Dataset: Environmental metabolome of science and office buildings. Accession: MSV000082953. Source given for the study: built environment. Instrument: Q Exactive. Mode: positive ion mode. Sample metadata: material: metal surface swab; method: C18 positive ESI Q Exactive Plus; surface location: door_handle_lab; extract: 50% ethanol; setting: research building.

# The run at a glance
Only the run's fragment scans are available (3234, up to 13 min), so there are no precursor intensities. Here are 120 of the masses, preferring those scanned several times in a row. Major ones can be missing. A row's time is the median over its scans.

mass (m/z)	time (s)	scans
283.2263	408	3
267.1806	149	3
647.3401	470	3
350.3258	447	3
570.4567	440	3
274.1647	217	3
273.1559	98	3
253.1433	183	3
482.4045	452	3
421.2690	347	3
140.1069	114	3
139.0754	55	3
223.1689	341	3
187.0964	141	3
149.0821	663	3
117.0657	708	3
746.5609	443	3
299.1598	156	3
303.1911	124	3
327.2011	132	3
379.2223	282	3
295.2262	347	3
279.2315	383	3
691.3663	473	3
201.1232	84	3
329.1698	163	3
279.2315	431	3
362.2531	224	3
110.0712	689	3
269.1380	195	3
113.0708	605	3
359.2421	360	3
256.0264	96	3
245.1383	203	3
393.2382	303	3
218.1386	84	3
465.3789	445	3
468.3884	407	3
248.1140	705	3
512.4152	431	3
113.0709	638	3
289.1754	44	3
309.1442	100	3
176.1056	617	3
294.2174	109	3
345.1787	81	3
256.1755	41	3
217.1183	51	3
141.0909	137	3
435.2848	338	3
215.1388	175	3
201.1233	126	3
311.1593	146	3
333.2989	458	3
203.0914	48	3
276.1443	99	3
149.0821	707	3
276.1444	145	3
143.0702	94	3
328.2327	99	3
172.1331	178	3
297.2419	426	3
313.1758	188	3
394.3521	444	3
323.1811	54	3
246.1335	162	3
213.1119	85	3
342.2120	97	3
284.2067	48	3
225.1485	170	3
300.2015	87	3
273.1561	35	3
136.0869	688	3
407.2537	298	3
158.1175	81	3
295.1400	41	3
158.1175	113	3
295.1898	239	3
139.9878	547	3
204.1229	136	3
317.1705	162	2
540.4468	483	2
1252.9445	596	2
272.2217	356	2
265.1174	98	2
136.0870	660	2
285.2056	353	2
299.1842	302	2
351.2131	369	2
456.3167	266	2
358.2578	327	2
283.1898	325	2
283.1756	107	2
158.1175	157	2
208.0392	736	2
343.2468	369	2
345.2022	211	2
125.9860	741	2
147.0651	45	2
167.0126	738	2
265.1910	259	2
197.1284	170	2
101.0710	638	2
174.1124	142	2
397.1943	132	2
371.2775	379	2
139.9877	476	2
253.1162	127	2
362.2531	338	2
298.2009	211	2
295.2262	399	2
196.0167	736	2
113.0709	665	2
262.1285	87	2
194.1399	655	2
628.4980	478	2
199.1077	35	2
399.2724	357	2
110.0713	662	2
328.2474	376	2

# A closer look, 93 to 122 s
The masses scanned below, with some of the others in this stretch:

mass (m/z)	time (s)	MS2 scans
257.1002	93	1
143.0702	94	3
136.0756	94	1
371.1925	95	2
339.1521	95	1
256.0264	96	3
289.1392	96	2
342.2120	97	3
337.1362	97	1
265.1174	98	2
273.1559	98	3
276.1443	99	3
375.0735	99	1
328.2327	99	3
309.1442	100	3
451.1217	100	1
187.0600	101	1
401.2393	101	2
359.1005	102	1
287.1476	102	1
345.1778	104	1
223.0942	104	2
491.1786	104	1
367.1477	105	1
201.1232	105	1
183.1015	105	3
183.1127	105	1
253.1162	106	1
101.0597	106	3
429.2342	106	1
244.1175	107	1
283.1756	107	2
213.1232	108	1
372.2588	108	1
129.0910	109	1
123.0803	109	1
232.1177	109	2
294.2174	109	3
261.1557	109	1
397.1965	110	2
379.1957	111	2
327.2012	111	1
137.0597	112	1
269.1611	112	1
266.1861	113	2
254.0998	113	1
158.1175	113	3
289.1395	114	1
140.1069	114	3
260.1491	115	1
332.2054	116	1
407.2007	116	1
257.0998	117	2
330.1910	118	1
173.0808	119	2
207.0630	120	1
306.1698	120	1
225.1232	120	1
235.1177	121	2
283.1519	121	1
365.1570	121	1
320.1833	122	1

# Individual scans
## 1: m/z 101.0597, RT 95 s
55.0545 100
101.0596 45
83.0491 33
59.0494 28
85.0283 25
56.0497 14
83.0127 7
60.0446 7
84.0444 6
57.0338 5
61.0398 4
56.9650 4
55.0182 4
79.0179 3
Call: Tentatively 5-valerolactone, O=C1CCCCO1 (C5H8O2, [M+H]+). (p = 0.55).
Ranked candidates for C5H8O2 [M+H]+: 5-valerolactone, O=C1CCCCO1, p=55%; Gamma-Valerolactone, CC1CCC(=O)O1, p=6%; 4-pentenoic acid, C=CCCC(=O)O, p=4%; none of these, p=35%

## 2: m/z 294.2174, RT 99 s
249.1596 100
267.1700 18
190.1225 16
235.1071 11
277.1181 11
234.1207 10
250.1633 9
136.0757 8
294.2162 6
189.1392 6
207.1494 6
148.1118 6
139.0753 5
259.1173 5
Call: Ion formula probably C16H28N3O2+. This scan alone may not settle the call. (p = 0.79)

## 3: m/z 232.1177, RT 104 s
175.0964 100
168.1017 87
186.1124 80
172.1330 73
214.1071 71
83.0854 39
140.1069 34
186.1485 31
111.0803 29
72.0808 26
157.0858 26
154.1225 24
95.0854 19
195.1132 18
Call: Tentative: Suberyl glycine (C10H17NO5, [M+H]+), O=C(O)CCCCCCC(O)=NCC(=O)O, or a close isomer.

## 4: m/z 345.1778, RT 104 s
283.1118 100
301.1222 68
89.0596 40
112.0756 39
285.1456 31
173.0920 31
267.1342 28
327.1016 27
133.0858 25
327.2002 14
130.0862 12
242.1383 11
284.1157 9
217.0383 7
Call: Low-mass fragments fit 173.0920 C7H13N2O3+, 133.0858 C6H13O3+, 130.0862 C6H12NO2+, 112.0756 C6H10NO+, 89.0596 C4H9O2+. Often a marker: 133.0858 (polyethylene glycol unit), 89.0596 (polyethylene glycol unit); isomers are possible.

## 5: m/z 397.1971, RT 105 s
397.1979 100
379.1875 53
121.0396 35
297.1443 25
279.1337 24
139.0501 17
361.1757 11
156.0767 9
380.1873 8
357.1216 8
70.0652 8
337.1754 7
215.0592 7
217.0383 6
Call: Mass differences fit H2O to 379.1875, 2 H2O to 361.1757, C2H4O2 to 337.1754. Low-mass fragments fit 156.0767 C6H10N3O2+, 139.0501 C6H7N2O2+, 70.0652 C4H8N+.

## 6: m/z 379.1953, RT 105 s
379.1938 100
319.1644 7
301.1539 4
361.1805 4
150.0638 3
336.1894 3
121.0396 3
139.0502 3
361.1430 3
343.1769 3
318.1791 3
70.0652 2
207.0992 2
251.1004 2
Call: Mass differences fit HNCO to 336.1894. Low-mass fragments fit 139.0502 C6H7N2O2+, 70.0652 C4H8N+. Often a marker: 70.0652 (proline immonium); isomers are possible.

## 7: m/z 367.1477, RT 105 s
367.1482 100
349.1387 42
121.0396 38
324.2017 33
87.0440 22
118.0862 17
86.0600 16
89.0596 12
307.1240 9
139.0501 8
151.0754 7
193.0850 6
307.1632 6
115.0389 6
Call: Low-mass fragments fit 139.0501 C6H7N2O2+, 118.0862 C5H12NO2+, 89.0596 C4H9O2+, 87.0440 C4H7O2+, 86.0600 C4H8NO+. Often a marker: 89.0596 (polyethylene glycol unit); isomers are possible.

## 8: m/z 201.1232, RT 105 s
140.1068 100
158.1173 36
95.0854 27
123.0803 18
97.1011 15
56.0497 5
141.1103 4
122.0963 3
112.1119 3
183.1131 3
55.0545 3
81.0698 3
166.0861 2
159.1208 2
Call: Fragment formulas: 158.1173 C8H16NO2+, 140.1068 C8H14NO+, 123.0803 C8H11O+, 97.1011 C7H13+, 95.0854 C7H11+, 56.0497 C3H6N+. The ion is C9H17N2O3+. (p = 1.00)

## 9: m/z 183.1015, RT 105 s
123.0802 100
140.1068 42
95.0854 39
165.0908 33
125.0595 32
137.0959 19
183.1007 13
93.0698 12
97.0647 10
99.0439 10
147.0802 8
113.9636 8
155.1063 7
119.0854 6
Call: Ion C10H15O3+, likely [M+H]+ of C10H14O3; structure open. (p = 0.78)

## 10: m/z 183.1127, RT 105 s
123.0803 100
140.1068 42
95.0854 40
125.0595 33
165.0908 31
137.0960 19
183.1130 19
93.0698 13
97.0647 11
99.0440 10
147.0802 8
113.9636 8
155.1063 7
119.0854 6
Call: Ion C9H15N2O2+, likely [M+H]+ of C9H14N2O2; structure open. (p = 0.97).
Ranked candidates for C9H14N2O2 [M+H]+: 8-methyl-4a,5,6,7,8,8a-hexahydro-1H-quinazoline-2,4-dione, CC1CCCC2C(=O)NC(=O)NC12, p=7%; 5-methyl-4a,5,6,7,8,8a-hexahydro-1H-quinazoline-2,4-dione, CC1CCCC2NC(=O)NC(=O)C12, p=3%; O=C1NC(=O)C2CCCCCC2N1, p=3%; none of these, p=87%

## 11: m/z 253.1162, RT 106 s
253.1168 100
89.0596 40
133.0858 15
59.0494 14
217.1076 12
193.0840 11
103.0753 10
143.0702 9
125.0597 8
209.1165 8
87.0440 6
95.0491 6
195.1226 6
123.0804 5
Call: Ion formula probably C10H18N2NaO4+. The call may need more than this one scan. (p = 0.68).
Ranked candidates for C10H18N2O4 [M+Na]+: N,N'-Diacetyl-lysine, CC(=O)NCCCCC(NC(C)=O)C(=O)O, p=47%; none of these, p=53%

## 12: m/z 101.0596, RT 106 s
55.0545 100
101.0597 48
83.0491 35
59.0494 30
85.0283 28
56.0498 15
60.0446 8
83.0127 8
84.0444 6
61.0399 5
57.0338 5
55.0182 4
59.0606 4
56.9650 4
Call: Assigned product ions: 85.0283 C4H5O2+, 83.0491 C5H7O+, 59.0494 C3H7O+, 55.0545 C4H7+. Tentatively 5-valerolactone, O=C1CCCCO1 (C5H8O2, [M+H]+). (p = 0.54).
Ranked candidates for C5H8O2 [M+H]+: 5-valerolactone, O=C1CCCCO1, p=54%; Gamma-Valerolactone, CC1CCC(=O)O1, p=6%; 4-pentenoic acid, C=CCCC(=O)O, p=4%; none of these, p=36%

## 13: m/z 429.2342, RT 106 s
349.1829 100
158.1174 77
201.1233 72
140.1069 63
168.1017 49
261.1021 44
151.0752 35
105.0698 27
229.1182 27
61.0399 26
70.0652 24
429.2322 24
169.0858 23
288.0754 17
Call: Formula candidates: C19H33N4O7+, score 0.53. If right, neutral C19H32N4O7, [M+H]+. If C19H33N4O7+: peaks explained: 201.1233 C9H17N2O3+, 168.1017 C9H14NO2+, 158.1174 C8H16NO2+, 151.0752 C9H11O2+, 140.1069 C8H14NO+, 105.0698 C8H9+.

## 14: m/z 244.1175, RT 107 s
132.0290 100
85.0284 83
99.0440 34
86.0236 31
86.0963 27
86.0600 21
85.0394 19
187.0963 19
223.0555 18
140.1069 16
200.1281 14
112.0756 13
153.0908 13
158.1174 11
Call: Ion C11H18NO5+, likely [M+H]+ of C11H17NO5; structure open. (p = 0.79)

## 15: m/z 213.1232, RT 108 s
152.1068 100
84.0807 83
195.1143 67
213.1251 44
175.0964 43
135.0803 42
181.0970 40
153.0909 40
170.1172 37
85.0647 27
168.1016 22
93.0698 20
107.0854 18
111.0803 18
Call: The ion is C10H17N2O3+. (p = 1.00)

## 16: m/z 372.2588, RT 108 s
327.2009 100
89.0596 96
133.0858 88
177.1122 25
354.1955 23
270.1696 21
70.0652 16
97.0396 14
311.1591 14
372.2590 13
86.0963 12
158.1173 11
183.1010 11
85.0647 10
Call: Ion formula probably C16H38NO8+. This scan alone may not settle the call. (p = 0.83)

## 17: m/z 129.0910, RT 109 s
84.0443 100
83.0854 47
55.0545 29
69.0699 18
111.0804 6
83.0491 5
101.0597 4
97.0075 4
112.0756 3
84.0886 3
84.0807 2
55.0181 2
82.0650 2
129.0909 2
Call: The ion is C7H13O2+. This scan alone may not settle the call. Much of the strong signal is not assigned to this ion.

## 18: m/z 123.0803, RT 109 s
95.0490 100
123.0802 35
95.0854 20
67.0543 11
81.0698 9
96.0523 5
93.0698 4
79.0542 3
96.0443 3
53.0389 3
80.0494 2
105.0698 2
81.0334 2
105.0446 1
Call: The ion is C8H11O+. (p = 1.00)

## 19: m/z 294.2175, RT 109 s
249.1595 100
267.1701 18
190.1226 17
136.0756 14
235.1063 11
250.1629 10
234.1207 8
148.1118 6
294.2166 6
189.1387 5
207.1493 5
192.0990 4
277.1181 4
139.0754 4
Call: Ion formula probably C16H28N3O2+. This scan alone may not settle the call. (p = 0.79)

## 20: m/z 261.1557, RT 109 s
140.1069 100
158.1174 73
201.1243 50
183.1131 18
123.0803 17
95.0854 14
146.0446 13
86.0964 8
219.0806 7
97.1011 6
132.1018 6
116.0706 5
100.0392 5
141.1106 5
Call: Low-mass fragments fit 158.1174 C8H16NO2+, 146.0446 C5H8NO4+, 140.1069 C8H14NO+, 123.0803 C8H11O+, 95.0854 C7H11+.

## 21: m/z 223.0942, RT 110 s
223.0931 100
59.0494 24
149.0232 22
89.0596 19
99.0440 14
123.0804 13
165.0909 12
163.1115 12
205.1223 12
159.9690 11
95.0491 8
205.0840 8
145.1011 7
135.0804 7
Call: Ion formula probably C10H16NaO4+. The call may need more than this one scan. (p = 0.68)

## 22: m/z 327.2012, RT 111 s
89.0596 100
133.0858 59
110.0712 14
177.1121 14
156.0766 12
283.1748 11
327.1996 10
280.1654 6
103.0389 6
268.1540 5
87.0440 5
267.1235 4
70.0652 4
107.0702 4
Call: heptaethylene glycol, OCCOCCOCCOCCOCCOCCOCCO; C14H30O8, [M+H]+. No standard was run. (p = 0.94). Class: Organooxygen compounds.
Ranked candidates for C14H30O8 [M+H]+: heptaethylene glycol, OCCOCCOCCOCCOCCOCCOCCO, p=94%; none of these, p=6%

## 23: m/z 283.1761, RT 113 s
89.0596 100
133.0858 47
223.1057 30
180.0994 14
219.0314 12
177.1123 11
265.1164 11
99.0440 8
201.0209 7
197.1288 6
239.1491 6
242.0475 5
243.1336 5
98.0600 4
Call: Ion formula probably C12H27O7+. This scan alone may not settle the call. (p = 0.52).
Ranked candidates for C12H26O7 [M+H]+: Hexaethylene glycol, OCCOCCOCCOCCOCCOCCO, p=40%; none of these, p=60%

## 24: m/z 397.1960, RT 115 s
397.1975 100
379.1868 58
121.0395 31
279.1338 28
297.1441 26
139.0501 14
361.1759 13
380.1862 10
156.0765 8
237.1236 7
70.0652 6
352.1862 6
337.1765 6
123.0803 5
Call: Ion C19H29N2O7+; neutral C19H28N2O7, RDBE 7; structure open.

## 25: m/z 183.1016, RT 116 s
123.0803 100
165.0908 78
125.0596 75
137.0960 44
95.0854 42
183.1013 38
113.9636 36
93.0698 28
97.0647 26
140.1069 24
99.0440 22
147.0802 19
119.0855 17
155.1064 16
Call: Level 4: C10H15O3+.

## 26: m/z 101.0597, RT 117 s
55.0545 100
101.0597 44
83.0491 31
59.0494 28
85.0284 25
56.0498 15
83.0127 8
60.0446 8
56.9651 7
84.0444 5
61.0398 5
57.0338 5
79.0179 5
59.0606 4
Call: Tentatively 5-valerolactone, O=C1CCCCO1 or a related isomer (C5H8O2, [M+H]+). (p = 0.52).
Ranked candidates for C5H8O2 [M+H]+: 5-valerolactone, O=C1CCCCO1, p=27%; Gamma-Valerolactone, CC1CCC(=O)O1, p=6%; 4-pentenoic acid, C=CCCC(=O)O, p=4%; none of these, p=63%

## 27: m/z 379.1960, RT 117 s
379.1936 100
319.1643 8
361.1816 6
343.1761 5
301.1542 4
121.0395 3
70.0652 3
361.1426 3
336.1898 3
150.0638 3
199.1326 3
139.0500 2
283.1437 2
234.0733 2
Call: Mass differences fit 2 H2O to 343.1761, HNCO to 336.1898, C6H12O6 to 199.1326. Low-mass fragments fit 139.0500 C6H7N2O2+, 70.0652 C4H8N+. Often a marker: 70.0652 (proline immonium); isomers are possible.

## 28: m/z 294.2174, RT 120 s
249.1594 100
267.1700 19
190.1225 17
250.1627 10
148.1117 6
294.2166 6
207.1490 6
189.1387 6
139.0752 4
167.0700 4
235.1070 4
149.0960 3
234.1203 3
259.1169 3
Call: Ion C16H28N3O2+, likely [M+NH4]+ of C16H24N2O2; structure open. (p = 0.72)

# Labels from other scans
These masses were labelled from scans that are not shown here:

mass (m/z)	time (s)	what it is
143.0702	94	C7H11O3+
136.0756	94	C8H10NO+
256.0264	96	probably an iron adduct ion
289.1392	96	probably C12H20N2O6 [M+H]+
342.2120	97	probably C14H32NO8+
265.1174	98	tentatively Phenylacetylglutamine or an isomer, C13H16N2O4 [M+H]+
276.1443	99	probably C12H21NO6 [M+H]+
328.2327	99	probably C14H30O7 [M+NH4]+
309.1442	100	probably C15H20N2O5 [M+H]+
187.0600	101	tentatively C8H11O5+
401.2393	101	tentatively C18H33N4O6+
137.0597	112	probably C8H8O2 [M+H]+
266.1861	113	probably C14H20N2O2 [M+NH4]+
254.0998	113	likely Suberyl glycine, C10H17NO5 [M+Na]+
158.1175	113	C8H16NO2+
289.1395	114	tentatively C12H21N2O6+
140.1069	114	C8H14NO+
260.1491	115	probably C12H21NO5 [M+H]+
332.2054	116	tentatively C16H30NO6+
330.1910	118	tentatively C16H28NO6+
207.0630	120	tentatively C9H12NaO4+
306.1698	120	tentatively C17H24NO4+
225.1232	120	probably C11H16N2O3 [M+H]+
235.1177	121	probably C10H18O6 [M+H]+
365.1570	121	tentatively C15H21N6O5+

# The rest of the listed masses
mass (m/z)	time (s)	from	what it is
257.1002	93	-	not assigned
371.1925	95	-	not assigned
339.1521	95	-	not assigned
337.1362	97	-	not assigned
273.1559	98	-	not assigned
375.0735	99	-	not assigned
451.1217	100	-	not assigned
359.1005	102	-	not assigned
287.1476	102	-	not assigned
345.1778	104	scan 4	not assigned
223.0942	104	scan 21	tentatively C10H16NaO4+
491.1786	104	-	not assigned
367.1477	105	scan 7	not assigned
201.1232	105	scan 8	C9H17N2O3+
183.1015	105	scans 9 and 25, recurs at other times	probably C10H14O3 [M+H]+ (perhaps background, or a peak's tail)
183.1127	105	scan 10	probably C9H14N2O2 [M+H]+
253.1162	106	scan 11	tentatively C10H18N2NaO4+
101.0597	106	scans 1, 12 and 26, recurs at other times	tentatively 5-valerolactone, C5H8O2 [M+H]+ (perhaps background, or a peak's tail)
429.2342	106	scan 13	not assigned
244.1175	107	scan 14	probably C11H17NO5 [M+H]+
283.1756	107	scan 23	tentatively C12H27O7+, in a PEG-type series, so probably a contaminant
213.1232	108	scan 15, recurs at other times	C10H17N2O3+ (perhaps background, or a peak's tail)
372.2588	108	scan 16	tentatively C16H38NO8+
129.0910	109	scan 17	probably C7H13O2+ (the spectrum may be mixed)
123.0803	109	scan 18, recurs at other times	C8H11O+ (perhaps background, or a peak's tail)
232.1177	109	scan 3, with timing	probably [M+H]+ of the molecule that gives 254.0998 (likely Suberyl glycine)
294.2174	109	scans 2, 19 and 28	probably C16H24N2O2 [M+NH4]+
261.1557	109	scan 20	not assigned
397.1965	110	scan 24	C19H29N2O7+
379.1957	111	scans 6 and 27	not assigned
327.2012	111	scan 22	heptaethylene glycol, C14H30O8 [M+H]+, usually a lab contaminant
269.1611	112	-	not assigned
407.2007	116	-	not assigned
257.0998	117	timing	probably [M+Na]+ of the molecule that gives 235.1177 (C10H18O6)
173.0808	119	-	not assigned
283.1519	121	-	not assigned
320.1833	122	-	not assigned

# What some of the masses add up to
- At 113 s, 2 masses probably come from one molecule, likely Suberyl glycine (C10H17NO5): 254.0998 [M+Na]+ and 232.1177 [M+H]+.
- At 121 s, 2 masses probably come from one molecule, C10H18O6: 235.1177 [M+H]+ and 257.0998 [M+Na]+.